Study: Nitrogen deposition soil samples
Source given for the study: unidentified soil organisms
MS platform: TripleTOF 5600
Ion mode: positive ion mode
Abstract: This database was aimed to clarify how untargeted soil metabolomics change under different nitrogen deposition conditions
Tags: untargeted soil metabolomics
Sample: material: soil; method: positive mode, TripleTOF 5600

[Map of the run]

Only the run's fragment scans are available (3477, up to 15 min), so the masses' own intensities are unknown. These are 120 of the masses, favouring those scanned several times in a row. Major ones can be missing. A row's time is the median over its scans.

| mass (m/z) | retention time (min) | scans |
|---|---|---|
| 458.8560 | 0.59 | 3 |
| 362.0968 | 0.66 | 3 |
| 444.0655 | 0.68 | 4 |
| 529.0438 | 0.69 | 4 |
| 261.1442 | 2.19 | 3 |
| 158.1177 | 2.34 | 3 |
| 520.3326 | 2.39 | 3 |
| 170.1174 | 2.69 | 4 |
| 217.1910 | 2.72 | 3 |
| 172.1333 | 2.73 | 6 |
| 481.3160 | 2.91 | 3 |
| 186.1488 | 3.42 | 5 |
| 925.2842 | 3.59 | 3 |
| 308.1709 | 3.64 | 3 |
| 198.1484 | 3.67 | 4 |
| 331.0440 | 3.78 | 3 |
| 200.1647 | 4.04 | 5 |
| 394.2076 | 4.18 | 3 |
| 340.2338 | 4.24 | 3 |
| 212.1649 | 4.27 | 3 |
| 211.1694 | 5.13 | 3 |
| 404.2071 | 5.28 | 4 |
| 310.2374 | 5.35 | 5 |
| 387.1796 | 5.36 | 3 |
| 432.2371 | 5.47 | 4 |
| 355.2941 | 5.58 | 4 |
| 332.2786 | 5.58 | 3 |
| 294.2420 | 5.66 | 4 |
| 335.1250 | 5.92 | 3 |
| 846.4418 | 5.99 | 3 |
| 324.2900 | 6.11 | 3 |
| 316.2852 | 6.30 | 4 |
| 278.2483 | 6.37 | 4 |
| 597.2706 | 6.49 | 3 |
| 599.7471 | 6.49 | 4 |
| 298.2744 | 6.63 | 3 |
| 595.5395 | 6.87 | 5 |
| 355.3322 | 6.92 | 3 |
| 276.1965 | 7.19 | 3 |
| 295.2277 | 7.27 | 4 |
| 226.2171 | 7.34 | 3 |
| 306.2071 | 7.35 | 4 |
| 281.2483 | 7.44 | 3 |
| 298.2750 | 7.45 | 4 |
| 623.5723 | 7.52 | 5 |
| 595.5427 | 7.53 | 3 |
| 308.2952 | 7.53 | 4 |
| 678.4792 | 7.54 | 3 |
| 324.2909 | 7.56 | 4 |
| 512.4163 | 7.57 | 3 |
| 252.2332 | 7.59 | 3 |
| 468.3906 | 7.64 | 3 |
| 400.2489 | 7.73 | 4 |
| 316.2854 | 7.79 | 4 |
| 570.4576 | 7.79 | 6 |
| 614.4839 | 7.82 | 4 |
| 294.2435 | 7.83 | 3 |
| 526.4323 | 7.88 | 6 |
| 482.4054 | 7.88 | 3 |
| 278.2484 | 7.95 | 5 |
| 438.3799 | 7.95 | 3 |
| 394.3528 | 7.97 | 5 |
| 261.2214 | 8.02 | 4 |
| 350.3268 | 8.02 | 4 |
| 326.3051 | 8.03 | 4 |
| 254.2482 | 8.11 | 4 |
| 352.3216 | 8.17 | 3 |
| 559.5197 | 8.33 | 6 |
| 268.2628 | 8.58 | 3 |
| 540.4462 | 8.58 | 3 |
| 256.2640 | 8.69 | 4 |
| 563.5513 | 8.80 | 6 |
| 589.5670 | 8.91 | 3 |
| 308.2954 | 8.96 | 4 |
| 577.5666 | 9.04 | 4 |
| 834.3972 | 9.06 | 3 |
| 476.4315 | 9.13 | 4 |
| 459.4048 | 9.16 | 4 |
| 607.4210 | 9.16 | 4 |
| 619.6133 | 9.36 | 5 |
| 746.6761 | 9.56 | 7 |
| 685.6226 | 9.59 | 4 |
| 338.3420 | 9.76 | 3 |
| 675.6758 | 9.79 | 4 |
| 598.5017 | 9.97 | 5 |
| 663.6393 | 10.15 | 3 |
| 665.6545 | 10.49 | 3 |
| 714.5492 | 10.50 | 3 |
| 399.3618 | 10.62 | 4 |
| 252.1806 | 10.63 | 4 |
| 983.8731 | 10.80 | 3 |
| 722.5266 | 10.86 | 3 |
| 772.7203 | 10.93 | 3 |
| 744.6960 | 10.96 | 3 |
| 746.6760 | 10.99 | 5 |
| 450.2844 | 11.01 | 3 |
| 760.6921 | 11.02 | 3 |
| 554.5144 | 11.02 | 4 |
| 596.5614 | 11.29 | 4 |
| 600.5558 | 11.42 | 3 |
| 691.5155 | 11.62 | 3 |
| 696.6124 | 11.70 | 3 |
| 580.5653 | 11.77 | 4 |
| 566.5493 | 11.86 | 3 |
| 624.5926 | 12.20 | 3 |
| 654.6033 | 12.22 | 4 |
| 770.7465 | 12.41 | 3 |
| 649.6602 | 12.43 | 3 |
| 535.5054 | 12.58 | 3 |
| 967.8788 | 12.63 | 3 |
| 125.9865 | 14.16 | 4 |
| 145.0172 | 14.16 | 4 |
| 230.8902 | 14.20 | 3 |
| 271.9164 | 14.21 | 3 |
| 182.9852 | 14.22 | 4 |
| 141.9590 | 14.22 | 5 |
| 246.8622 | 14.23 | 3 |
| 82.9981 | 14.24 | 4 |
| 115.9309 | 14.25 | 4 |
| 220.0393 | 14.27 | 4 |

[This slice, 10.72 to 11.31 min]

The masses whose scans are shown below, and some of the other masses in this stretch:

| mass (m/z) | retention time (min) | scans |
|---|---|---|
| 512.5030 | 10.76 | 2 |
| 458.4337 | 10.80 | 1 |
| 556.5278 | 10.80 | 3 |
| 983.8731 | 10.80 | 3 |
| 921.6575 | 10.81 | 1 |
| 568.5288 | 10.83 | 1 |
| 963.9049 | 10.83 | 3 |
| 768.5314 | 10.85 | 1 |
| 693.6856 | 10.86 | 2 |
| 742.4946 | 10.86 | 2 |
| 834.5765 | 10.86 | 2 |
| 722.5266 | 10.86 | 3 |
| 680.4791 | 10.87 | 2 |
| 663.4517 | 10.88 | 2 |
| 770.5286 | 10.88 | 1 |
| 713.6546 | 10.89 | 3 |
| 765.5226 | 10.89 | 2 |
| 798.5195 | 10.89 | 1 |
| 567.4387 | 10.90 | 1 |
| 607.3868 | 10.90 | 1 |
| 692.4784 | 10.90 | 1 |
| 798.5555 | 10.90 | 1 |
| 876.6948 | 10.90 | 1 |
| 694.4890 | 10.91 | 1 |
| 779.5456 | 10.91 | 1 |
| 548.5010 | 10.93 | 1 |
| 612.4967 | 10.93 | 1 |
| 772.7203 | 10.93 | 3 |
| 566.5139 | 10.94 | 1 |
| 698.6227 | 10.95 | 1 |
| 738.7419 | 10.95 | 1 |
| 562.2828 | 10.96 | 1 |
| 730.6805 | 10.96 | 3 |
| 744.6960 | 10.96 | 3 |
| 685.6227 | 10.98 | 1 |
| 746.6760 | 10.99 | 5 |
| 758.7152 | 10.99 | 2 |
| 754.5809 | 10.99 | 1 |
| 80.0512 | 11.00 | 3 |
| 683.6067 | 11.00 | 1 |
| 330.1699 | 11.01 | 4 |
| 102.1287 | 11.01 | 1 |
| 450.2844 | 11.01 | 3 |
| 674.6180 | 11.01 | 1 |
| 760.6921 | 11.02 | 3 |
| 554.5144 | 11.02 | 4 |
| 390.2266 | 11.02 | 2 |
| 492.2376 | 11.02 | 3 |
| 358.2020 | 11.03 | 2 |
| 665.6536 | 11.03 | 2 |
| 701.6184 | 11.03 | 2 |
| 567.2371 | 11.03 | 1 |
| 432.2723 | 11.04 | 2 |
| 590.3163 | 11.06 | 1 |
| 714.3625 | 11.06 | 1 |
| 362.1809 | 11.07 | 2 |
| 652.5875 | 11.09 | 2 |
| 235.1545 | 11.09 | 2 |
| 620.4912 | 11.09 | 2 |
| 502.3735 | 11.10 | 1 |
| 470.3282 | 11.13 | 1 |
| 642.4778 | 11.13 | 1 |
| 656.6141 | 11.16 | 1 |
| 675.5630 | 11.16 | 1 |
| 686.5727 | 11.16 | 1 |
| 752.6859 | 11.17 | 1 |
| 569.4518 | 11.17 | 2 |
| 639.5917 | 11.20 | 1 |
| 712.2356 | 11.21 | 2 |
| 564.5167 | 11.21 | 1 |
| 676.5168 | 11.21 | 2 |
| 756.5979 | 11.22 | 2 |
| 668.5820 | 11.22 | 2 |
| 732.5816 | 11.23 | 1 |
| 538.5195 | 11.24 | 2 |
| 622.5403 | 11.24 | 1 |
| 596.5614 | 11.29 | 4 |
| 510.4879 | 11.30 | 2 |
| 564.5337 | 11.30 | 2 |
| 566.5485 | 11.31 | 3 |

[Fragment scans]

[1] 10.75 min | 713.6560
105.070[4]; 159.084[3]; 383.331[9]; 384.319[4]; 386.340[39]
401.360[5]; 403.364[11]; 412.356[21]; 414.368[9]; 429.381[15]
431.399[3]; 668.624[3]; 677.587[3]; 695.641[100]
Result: Best ion formula, uncertain: C46H85N2O3+. (p = 0.61).
Peaks:
- m/z 105.070 C8H9+
- m/z 383.331 C27H43O+
- m/z 386.340 C26H44NO+
- m/z 412.356 C28H46NO+
- m/z 429.381 C28H49N2O+
- m/z 695.641 C46H83N2O2+ (H2O lost)

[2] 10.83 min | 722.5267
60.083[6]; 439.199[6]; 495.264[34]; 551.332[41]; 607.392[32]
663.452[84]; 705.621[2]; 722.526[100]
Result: Mass differences fit C3H9N to 663.452. Candidate ion formulas, none certain: C38H78NO7P2+ 0.23.

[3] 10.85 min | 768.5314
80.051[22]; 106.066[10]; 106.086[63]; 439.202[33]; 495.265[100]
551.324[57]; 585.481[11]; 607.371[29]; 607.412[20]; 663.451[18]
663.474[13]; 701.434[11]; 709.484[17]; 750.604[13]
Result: Fragments with one fitting formula: 106.086 C4H12NO2+, 106.066 C7H8N+, 80.051 C5H6N+.

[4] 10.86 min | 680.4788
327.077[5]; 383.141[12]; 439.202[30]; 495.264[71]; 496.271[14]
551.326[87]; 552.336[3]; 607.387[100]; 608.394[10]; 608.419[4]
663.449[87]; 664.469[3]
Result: Likely Tris(2,4-di-tert-butylphenyl)phosphate, CC(C)(C)c1ccc(OP(=O)(Oc2ccc(C(C)(C)C)cc2C(C)(C)C)Oc2ccc(C(C)(C)C)cc2C(C)(C)C)c(C(C)(C)C)c1 (C42H63O4P, [M+NH4]+). (p = 0.72).
Peaks:
- m/z 327.077 C18H16O4P+
- m/z 383.141 C22H24O4P+
- m/z 439.202 C26H32O4P+
- m/z 495.264 C30H40O4P+
- m/z 551.326 C34H48O4P+
- m/z 607.387 C38H56O4P+ (C4H11N lost)
- m/z 663.449 C42H64O4P+ (NH3 lost)
Candidates for C42H63O4P [M+NH4]+, with the chance of each:
- Tris(2,4-di-tert-butylphenyl)phosphate, CC(C)(C)c1ccc(OP(=O)(Oc2ccc(C(C)(C)C)cc2C(C)(C)C)Oc2ccc(C(C)(C)C)cc2C(C)(C)C)c(C(C)(C)C)c1, p=0.72
- tris(3,5-ditert-butylphenyl) phosphate, CC(C)(C)c1cc(OP(=O)(Oc2cc(C(C)(C)C)cc(C(C)(C)C)c2)Oc2cc(C(C)(C)C)cc(C(C)(C)C)c2)cc(C(C)(C)C)c1, p=0.04
- none of these, p=0.24

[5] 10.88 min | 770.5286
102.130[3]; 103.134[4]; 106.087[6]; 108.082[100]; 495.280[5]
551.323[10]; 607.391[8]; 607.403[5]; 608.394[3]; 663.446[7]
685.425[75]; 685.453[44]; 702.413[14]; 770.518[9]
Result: Fragments with one fitting formula: 108.082 C7H10N+, 106.087 C4H12NO2+.

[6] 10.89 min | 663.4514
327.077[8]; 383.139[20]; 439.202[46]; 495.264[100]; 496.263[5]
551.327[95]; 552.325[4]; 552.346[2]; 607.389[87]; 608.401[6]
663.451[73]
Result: Appears at about the same time as scan 4, and together they fit one molecule, C42H63O4P, as [M+NH4]+ there and [M+H]+ here. [M+H]+, C42H63O4P, CC(C)(C)c1ccc(OP(=O)(Oc2ccc(C(C)(C)C)cc2C(C)(C)C)Oc2ccc(C(C)(C)C)cc2C(C)(C)C)c(C(C)(C)C)c1, Tris(2,4-di-tert-butylphenyl)phosphate [level 2].
Peaks:
- m/z 327.077 C18H16O4P+
- m/z 383.139 C22H24O4P+
- m/z 439.202 C26H32O4P+
- m/z 495.264 C30H40O4P+
- m/z 551.327 C34H48O4P+
- m/z 607.389 C38H56O4P+ (C4H8 lost)
- m/z 663.451 C42H64O4P+ (precursor)

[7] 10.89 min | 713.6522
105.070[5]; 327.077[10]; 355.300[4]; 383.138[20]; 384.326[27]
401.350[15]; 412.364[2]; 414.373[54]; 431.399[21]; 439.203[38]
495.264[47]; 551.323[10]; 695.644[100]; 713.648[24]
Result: Mass differences fit H2O to 695.644. Fragments with one fitting formula: 105.070 C8H9+.

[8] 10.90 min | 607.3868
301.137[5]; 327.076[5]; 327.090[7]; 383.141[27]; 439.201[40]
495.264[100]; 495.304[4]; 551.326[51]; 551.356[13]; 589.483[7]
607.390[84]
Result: Ion C38H56O4P+, likely [M+H]+ of C38H55O4P; structure open. (p = 0.86).
Peaks:
- m/z 327.076 C18H16O4P+
- m/z 383.141 C22H24O4P+
- m/z 439.201 C26H32O4P+
- m/z 495.264 C30H40O4P+
- m/z 495.304 C31H44O3P+
- m/z 551.326 C34H48O4P+ (C4H8 lost)
- m/z 607.390 C38H56O4P+ (precursor)
Candidates for C38H55O4P [M+H]+, with the chance of each:
- CC(C)(C)c1ccc(OP(=O)(Oc2ccc(C(C)(C)C)cc2C(C)(C)C)Oc2ccc(C(C)(C)C)cc2C(C)(C)C)cc1 (in silico), p=0.16
- (2-tert-butylphenyl) bis(2,4-ditert-butylphenyl) phosphate, CC(C)(C)c1ccc(OP(=O)(Oc2ccccc2C(C)(C)C)Oc2ccc(C(C)(C)C)cc2C(C)(C)C)c(C(C)(C)C)c1, p=0.04
- none of these, p=0.80

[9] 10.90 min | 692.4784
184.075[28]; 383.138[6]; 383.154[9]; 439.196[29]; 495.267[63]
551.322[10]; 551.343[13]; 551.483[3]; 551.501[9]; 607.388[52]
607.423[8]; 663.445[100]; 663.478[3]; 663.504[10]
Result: Candidate ion formulas, none certain: C36H70NO9S+ 0.14.

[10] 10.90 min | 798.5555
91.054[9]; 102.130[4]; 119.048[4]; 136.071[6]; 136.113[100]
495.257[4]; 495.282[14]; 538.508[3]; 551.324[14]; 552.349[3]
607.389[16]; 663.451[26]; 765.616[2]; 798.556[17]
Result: Fragments with one fitting formula: 136.113 C9H14N+, 91.054 C7H7+.

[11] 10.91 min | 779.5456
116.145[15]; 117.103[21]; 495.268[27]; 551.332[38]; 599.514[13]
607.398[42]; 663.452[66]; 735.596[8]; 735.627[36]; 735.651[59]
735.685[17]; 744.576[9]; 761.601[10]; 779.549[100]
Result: Fragments with one fitting formula: 117.103 C5H13N2O+, 116.145 C7H18N+.

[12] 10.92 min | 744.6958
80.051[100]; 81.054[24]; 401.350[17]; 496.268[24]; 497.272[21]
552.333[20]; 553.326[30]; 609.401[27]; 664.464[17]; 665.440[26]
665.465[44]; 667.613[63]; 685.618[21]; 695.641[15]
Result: Mass differences fit C3H9N to 685.618. Fragments with one fitting formula: 80.051 C5H6N+.

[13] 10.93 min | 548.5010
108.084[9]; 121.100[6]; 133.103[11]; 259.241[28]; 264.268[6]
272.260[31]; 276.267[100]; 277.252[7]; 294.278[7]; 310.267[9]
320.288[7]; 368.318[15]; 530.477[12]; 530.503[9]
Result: Ion formula C35H66NO3+; adduct and structure open. (p = 0.99). Class: Sphingolipids.
Peaks:
- m/z 121.100 C9H13+
- m/z 133.103 C10H13+
- m/z 259.241 C19H31+
- m/z 264.268 C18H34N+
- m/z 272.260 C16H34NO2+
- m/z 276.267 C19H34N+
- m/z 277.252 C19H33O+
- m/z 294.278 C19H36NO+
- m/z 368.318 C22H42NO3+

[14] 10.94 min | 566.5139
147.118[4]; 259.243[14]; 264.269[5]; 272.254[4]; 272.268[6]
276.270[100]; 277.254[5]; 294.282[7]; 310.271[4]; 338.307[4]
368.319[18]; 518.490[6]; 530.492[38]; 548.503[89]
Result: Ion C35H68NO4+, likely [M+H]+ of C35H67NO4; structure open. (p = 0.99).
Peaks:
- m/z 259.243 C19H31+
- m/z 264.269 C18H34N+
- m/z 276.270 C19H34N+
- m/z 277.254 C19H33O+
- m/z 294.282 C19H36NO+
- m/z 338.307 C21H40NO2+
- m/z 368.319 C22H42NO3+
- m/z 518.490 C34H64NO2+ (CH4O2 lost)
- m/z 530.492 C35H64NO2+ (2 H2O lost)
- m/z 548.503 C35H66NO3+ (H2O lost)

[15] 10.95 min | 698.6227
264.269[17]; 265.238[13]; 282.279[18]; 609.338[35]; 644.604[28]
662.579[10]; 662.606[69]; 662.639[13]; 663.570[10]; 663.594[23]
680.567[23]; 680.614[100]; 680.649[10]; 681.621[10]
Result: Best ion formula, uncertain: C42H84NO6+. This scan alone may not settle the call. (p = 0.75).
Peaks:
- m/z 264.269 C18H34N+
- m/z 282.279 C18H36NO+
- m/z 644.604 C42H78NO3+ (3 H2O lost)
- m/z 662.606 C42H80NO4+ (2 H2O lost)
- m/z 663.594 C42H79O5+ (H2O + NH3 lost)
- m/z 680.614 C42H82NO5+ (H2O lost)

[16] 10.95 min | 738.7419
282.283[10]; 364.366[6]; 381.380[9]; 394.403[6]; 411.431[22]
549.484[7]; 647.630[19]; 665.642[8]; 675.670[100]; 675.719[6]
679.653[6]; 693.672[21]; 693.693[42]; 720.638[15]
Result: Candidate ion formulas, none certain: C51H96NO+ 0.09.

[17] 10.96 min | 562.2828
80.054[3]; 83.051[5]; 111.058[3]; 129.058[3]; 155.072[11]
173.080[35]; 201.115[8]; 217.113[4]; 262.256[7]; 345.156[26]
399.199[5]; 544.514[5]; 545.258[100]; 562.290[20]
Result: Best ion formula, uncertain: C26H44NO12+. (p = 0.68).
Peaks:
- m/z 83.051 C5H7O+
- m/z 173.080 C8H13O4+
- m/z 262.256 C18H32N+
- m/z 345.156 C16H25O8+
- m/z 399.199 C20H31O8+
- m/z 545.258 C26H41O12+ (NH3 lost)
- m/z 562.290 C26H44NO12+ (precursor)

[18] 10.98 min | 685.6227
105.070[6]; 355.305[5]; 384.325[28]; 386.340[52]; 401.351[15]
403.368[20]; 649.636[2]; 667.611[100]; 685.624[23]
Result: Ion C44H81N2O3+, likely [M+H]+ of C44H80N2O3; structure open. (p = 0.88).
Peaks:
- m/z 105.070 C8H9+
- m/z 384.325 C26H42NO+
- m/z 386.340 C26H44NO+
- m/z 401.351 C26H45N2O+
- m/z 403.368 C26H47N2O+
- m/z 667.611 C44H79N2O2+ (H2O lost)
- m/z 685.624 C44H81N2O3+ (precursor)
Candidates for C44H80N2O3 [M+H]+, with the chance of each:
- CCCCCCCCCCCCCCCCCC(=O)NCc1cccc(CNC(=O)CCCCCCCCCCC(O)CCCCCC)c1, p=0.23
- CCCCCCCCCCCCCCCCCC(=O)NCc1cccc(CNC(=O)CCCCCCCCCCCCCCCCCO)c1 (in silico), p=0.03
- none of these, p=0.74

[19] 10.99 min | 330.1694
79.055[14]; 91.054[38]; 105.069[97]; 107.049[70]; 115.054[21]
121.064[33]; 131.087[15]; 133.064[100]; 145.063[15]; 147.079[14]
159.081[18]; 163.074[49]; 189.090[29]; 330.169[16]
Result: [M+NH4]+ of C19H20O4. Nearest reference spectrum 2,2`-{Methylenebis[(4,1-phenylene)oxymethylene]}bis(oxirane), c1cc(OCC2CO2)ccc1Cc1ccc(OCC2CO2)cc1; the fit is partial, so an isomer is as likely.
Peaks:
- m/z 79.055 C6H7+
- m/z 91.054 C7H7+
- m/z 107.049 C7H7O+
- m/z 115.054 C9H7+
- m/z 121.064 C8H9O+
- m/z 133.064 C9H9O+
- m/z 147.079 C10H11O+
- m/z 159.081 C11H11O+
- m/z 163.074 C10H11O2+
- m/z 189.090 C12H13O2+
- m/z 330.169 C19H24NO4+ (precursor)

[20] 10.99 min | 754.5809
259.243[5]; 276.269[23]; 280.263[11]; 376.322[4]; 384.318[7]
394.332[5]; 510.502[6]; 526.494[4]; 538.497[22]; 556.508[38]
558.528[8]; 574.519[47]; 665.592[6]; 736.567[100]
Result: Probably HexCer 37:3;O3, C43H79NO9, as [M+H]+. This scan alone may not settle the call. (p = 0.81).
Peaks:
- m/z 259.243 C19H31+
- m/z 276.269 C19H34N+
- m/z 280.263 C18H34NO+
- m/z 376.322 C24H42NO2+
- m/z 394.332 C24H44NO3+
- m/z 510.502 C36H64N+
- m/z 556.508 C37H66NO2+
- m/z 558.528 C37H68NO2+
- m/z 574.519 C37H68NO3+
- m/z 736.567 C43H78NO8+ (H2O lost)

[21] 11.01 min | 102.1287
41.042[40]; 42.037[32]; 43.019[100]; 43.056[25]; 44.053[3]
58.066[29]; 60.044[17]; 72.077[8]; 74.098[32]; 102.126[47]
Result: Ion C6H16N+, likely [M+H]+ of C6H15N; structure open. Much of the strong signal is not assigned to this ion.

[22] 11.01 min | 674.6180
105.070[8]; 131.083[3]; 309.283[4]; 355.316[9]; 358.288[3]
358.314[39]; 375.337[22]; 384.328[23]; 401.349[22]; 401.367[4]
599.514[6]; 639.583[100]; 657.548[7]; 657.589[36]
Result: Best ion formula, uncertain: C42H80N3O3+. Another ion of the same compound would help confirm this. (p = 0.69).
Peaks:
- m/z 105.070 C8H9+
- m/z 358.314 C24H40NO+
- m/z 375.337 C24H43N2O+
- m/z 639.583 C42H75N2O2+ (H2O + NH3 lost)
- m/z 657.589 C42H77N2O3+ (NH3 lost)

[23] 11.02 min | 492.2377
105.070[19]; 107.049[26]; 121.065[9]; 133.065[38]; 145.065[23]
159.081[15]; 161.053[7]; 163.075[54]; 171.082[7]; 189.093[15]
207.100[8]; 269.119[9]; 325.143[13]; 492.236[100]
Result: Ion C29H34NO6+, likely [M+NH4]+ of C29H30O6; structure open. (p = 0.95).
Peaks:
- m/z 105.070 C8H9+
- m/z 107.049 C7H7O+
- m/z 121.065 C8H9O+
- m/z 133.065 C9H9O+
- m/z 145.065 C10H9O+
- m/z 159.081 C11H11O+
- m/z 163.075 C10H11O2+
- m/z 171.082 C12H11O+
- m/z 189.093 C12H13O2+
- m/z 207.100 C12H15O3+
- m/z 269.119 C17H17O3+
- m/z 325.143 C20H21O4+
- m/z 492.236 C29H34NO6+ (precursor)
Candidates for C29H30O6 [M+NH4]+, with the chance of each:
- c1ccc(OCC2CO2)c(Cc2cccc(Cc3ccccc3OCC3CO3)c2OCC2CO2)c1, p=0.09
- CC(c1ccc(OCC2CO2)cc1)(c1ccc(OCC2CO2)cc1)c1ccc(OCC2CO2)cc1, p=0.06
- c1cc(OCC2CO2)ccc1Cc1ccc(Cc2ccc(OCC3CO3)cc2)c(OCC2CO2)c1, p=0.04
- none of these, p=0.81

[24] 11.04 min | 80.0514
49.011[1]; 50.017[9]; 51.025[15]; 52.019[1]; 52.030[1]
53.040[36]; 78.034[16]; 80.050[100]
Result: Ion formula C5H6N+; adduct and structure open.

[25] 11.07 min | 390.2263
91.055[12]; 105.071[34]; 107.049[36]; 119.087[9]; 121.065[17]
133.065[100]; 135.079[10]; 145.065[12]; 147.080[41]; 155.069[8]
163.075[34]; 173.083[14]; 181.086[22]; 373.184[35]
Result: Ion formula C22H32NO5+; adduct and structure open. (p = 0.99).
Peaks:
- m/z 91.055 C7H7+
- m/z 105.071 C8H9+
- m/z 107.049 C7H7O+
- m/z 119.087 C9H11+
- m/z 121.065 C8H9O+
- m/z 133.065 C9H9O+
- m/z 145.065 C10H9O+
- m/z 147.080 C10H11O+
- m/z 155.069 C8H11O3+
- m/z 163.075 C10H11O2+
- m/z 173.083 C8H13O4+
- m/z 181.086 C10H13O3+

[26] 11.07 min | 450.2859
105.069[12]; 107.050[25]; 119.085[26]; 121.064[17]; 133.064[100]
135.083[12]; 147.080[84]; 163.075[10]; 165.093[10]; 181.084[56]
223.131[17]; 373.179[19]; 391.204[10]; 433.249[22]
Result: Ion C25H40NO6+, likely [M+NH4]+ of C25H36O6; structure open. (p = 0.98). Class: Benzene and substituted derivatives.
Peaks:
- m/z 105.069 C8H9+
- m/z 107.050 C7H7O+
- m/z 119.085 C9H11+
- m/z 121.064 C8H9O+
- m/z 133.064 C9H9O+
- m/z 147.080 C10H11O+
- m/z 163.075 C10H11O2+

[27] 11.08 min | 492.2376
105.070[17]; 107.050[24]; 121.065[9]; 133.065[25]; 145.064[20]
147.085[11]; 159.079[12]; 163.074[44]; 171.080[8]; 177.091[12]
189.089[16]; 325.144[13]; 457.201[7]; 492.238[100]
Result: Ion C29H34NO6+, likely [M+NH4]+ of C29H30O6; structure open. (p = 0.95).
Peaks:
- m/z 105.070 C8H9+
- m/z 107.050 C7H7O+
- m/z 121.065 C8H9O+
- m/z 133.065 C9H9O+
- m/z 145.064 C10H9O+
- m/z 159.079 C11H11O+
- m/z 163.074 C10H11O2+
- m/z 171.080 C12H11O+
- m/z 177.091 C11H13O2+
- m/z 189.089 C12H13O2+
- m/z 325.144 C20H21O4+
- m/z 457.201 C29H29O5+ (H2O + NH3 lost)
- m/z 492.238 C29H34NO6+ (precursor)
Candidates for C29H30O6 [M+NH4]+, with the chance of each:
- c1ccc(OCC2CO2)c(Cc2cccc(Cc3ccccc3OCC3CO3)c2OCC2CO2)c1, p=0.09
- CC(c1ccc(OCC2CO2)cc1)(c1ccc(OCC2CO2)cc1)c1ccc(OCC2CO2)cc1, p=0.06
- c1cc(OCC2CO2)ccc1Cc1ccc(Cc2ccc(OCC3CO3)cc2)c(OCC2CO2)c1, p=0.04
- none of these, p=0.81

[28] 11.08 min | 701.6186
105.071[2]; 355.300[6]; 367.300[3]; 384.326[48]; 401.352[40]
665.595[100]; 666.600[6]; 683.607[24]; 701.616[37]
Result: [M+H]+ of C44H80N2O4; a weak lead is CCCCCCC(O)CCCCCCCCCCC(=O)NCc1cccc(CNC(=O)CCCCCCCCCCC(O)CCCCCC)c1 or something close to it. (p = 0.55).
Peaks:
- m/z 355.300 C25H39O+
- m/z 384.326 C26H42NO+
- m/z 401.352 C26H45N2O+
- m/z 665.595 C44H77N2O2+ (2 H2O lost)
- m/z 683.607 C44H79N2O3+ (H2O lost)
- m/z 701.616 C44H81N2O4+ (precursor)

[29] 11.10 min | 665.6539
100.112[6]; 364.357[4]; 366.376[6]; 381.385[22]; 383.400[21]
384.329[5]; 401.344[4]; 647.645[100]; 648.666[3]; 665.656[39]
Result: Ion C42H85N2O3+, likely [M+H]+ of C42H84N2O3; structure open. (p = 1.00).
Peaks:
- m/z 100.112 C6H14N+
- m/z 364.357 C24H46NO+
- m/z 366.376 C24H48NO+
- m/z 381.385 C24H49N2O+
- m/z 383.400 C24H51N2O+
- m/z 647.645 C42H83N2O2+ (H2O lost)
- m/z 665.656 C42H85N2O3+ (precursor)
Candidates for C42H84N2O3 [M+H]+, with the chance of each:
- CCCCCCCCCCCCCCCCCC(=O)NCCCCCCNC(=O)CCCCCCCCCCC(O)CCCCCC (in silico), p=0.16
- CCCCCCCCCCCCCCCCCC(=O)NCCCCCCNC(=O)CC(O)CCCCCCCCCCCCCCC (in silico), p=0.04
- none of these, p=0.80

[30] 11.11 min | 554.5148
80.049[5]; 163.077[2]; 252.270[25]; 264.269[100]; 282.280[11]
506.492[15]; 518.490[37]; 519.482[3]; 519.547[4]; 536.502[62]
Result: Ion C34H68NO4+, likely [M+H]+ of C34H67NO4; structure open. (p = 0.95).
Peaks:
- m/z 80.049 C5H6N+
- m/z 252.270 C17H34N+
- m/z 264.269 C18H34N+
- m/z 282.280 C18H36NO+
- m/z 506.492 C33H64NO2+ (CH4O2 lost)
- m/z 518.490 C34H64NO2+ (2 H2O lost)
- m/z 536.502 C34H66NO3+ (H2O lost)

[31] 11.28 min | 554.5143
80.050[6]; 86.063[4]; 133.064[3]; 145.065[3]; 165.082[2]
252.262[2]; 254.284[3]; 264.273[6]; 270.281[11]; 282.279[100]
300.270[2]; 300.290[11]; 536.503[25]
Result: Ion C34H68NO4+, likely [M+H]+ of C34H67NO4; structure open. (p = 0.81). Class: Sphingolipids.
Peaks:
- m/z 80.050 C5H6N+
- m/z 270.281 C17H36NO+
- m/z 282.279 C18H36NO+
- m/z 300.290 C18H38NO2+
- m/z 536.503 C34H66NO3+ (H2O lost)

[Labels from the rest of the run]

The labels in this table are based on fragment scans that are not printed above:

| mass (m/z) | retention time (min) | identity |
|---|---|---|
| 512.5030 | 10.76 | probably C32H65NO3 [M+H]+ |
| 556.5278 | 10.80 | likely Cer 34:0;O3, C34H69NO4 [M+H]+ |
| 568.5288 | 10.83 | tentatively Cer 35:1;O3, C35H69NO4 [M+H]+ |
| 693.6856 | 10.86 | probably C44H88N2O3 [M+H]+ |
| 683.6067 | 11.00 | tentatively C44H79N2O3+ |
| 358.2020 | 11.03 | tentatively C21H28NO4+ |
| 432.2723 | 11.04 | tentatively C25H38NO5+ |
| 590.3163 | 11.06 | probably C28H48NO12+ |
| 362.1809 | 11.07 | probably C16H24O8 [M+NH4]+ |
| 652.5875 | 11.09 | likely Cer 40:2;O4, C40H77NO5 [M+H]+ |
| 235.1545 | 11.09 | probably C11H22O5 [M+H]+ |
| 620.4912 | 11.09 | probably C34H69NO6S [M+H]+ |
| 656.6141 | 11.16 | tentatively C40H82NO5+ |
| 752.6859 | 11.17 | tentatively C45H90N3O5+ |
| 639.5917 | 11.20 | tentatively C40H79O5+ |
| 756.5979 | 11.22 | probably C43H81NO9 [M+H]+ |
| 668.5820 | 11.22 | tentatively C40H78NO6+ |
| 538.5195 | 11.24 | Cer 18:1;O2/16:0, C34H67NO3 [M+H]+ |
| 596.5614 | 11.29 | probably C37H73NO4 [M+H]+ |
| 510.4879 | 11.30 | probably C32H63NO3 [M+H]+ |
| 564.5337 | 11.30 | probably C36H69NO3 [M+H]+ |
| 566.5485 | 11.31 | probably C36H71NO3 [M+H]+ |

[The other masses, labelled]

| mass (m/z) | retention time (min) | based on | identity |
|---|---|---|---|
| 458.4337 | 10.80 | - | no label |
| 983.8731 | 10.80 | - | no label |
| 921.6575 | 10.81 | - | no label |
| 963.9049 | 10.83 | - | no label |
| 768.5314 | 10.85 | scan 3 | no label |
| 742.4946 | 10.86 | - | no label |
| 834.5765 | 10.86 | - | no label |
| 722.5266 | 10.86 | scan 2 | no label |
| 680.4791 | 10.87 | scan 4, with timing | probably [M+NH4]+ of the molecule that gives 663.4517 (putatively Tris(2,4-di-tert-butylphenyl)phosphate), usually a lab contaminant |
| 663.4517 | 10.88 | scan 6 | putatively Tris(2,4-di-tert-butylphenyl)phosphate, C42H63O4P [M+H]+, usually a lab contaminant |
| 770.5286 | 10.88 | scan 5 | no label |
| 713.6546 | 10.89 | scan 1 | tentatively C46H85N2O3+ |
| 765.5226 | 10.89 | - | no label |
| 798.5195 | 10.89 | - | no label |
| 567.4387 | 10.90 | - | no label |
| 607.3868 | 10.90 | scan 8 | probably C38H55O4P [M+H]+ |
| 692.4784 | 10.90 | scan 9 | no label |
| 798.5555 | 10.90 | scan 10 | no label |
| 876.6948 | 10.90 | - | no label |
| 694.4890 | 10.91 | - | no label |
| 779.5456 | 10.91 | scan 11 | no label |
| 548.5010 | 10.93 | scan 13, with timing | probably [M+H-H2O]+ of the molecule that gives 566.5139 (C35H67NO4) |
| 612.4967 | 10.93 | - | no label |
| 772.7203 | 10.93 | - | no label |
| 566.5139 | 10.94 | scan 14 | probably C35H67NO4 [M+H]+ |
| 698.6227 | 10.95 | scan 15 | tentatively C42H84NO6+ |
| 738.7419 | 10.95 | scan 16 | no label |
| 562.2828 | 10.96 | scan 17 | tentatively C26H44NO12+ |
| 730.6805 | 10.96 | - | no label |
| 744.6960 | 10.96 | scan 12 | no label |
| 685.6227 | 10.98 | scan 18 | probably C44H80N2O3 [M+H]+ |
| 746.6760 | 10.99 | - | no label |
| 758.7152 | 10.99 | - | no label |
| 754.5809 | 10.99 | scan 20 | likely HexCer 37:3;O3, C43H79NO9 [M+H]+ |
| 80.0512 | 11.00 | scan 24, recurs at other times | probably C5H6N+ (perhaps background, or a peak's tail) |
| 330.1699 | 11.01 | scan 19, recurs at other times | tentatively 2,2`-{Methylenebis[(4,1-phenylene)oxymethylene]}bis(oxirane) or an isomer, C19H20O4 [M+NH4]+, usually a lab contaminant (perhaps background, or a peak's tail) |
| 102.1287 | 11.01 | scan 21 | probably C6H15N [M+H]+ (the spectrum may be mixed) |
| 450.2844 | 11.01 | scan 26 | probably C25H36O6 [M+NH4]+ |
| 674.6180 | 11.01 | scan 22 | tentatively C42H80N3O3+ |
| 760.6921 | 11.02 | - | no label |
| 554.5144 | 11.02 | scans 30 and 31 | probably C34H67NO4 [M+H]+ |
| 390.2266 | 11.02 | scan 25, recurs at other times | C22H32NO5+ (perhaps background, or a peak's tail) |
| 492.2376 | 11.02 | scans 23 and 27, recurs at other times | probably C29H30O6 [M+NH4]+ (perhaps background, or a peak's tail) |
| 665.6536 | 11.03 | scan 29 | probably C42H84N2O3 [M+H]+ |
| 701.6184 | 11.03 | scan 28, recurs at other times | tentatively CCCCCCC(O)CCCCCCCCCCC(=O)NCc1cccc(CNC(=O)CCCCCCCCCCC(O)CCCCCC)c1 or an isomer, C44H80N2O4 [M+H]+, usually a lab contaminant (perhaps background, or a peak's tail) |
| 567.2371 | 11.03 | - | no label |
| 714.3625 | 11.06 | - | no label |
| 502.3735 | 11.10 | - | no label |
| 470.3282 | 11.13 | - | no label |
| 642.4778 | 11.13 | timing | probably [M+Na]+ of the molecule that gives 620.4912 (C34H69NO6S) |
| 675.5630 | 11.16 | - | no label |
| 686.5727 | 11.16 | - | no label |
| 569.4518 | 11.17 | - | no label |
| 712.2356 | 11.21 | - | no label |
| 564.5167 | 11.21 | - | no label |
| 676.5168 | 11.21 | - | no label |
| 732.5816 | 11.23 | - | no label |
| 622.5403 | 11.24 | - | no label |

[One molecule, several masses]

- At 10.88 min, 2 masses probably come from one molecule, putatively Tris(2,4-di-tert-butylphenyl)phosphate (C42H63O4P), usually a lab contaminant: 663.4517 [M+H]+ and 680.4791 [M+NH4]+.
- At 10.94 min, 2 masses probably come from one molecule, C35H67NO4: 566.5139 [M+H]+ and 548.5010 [M+H-H2O]+.
- At 11.09 min, 2 masses probably come from one molecule, C34H69NO6S: 620.4912 [M+H]+ and 642.4778 [M+Na]+.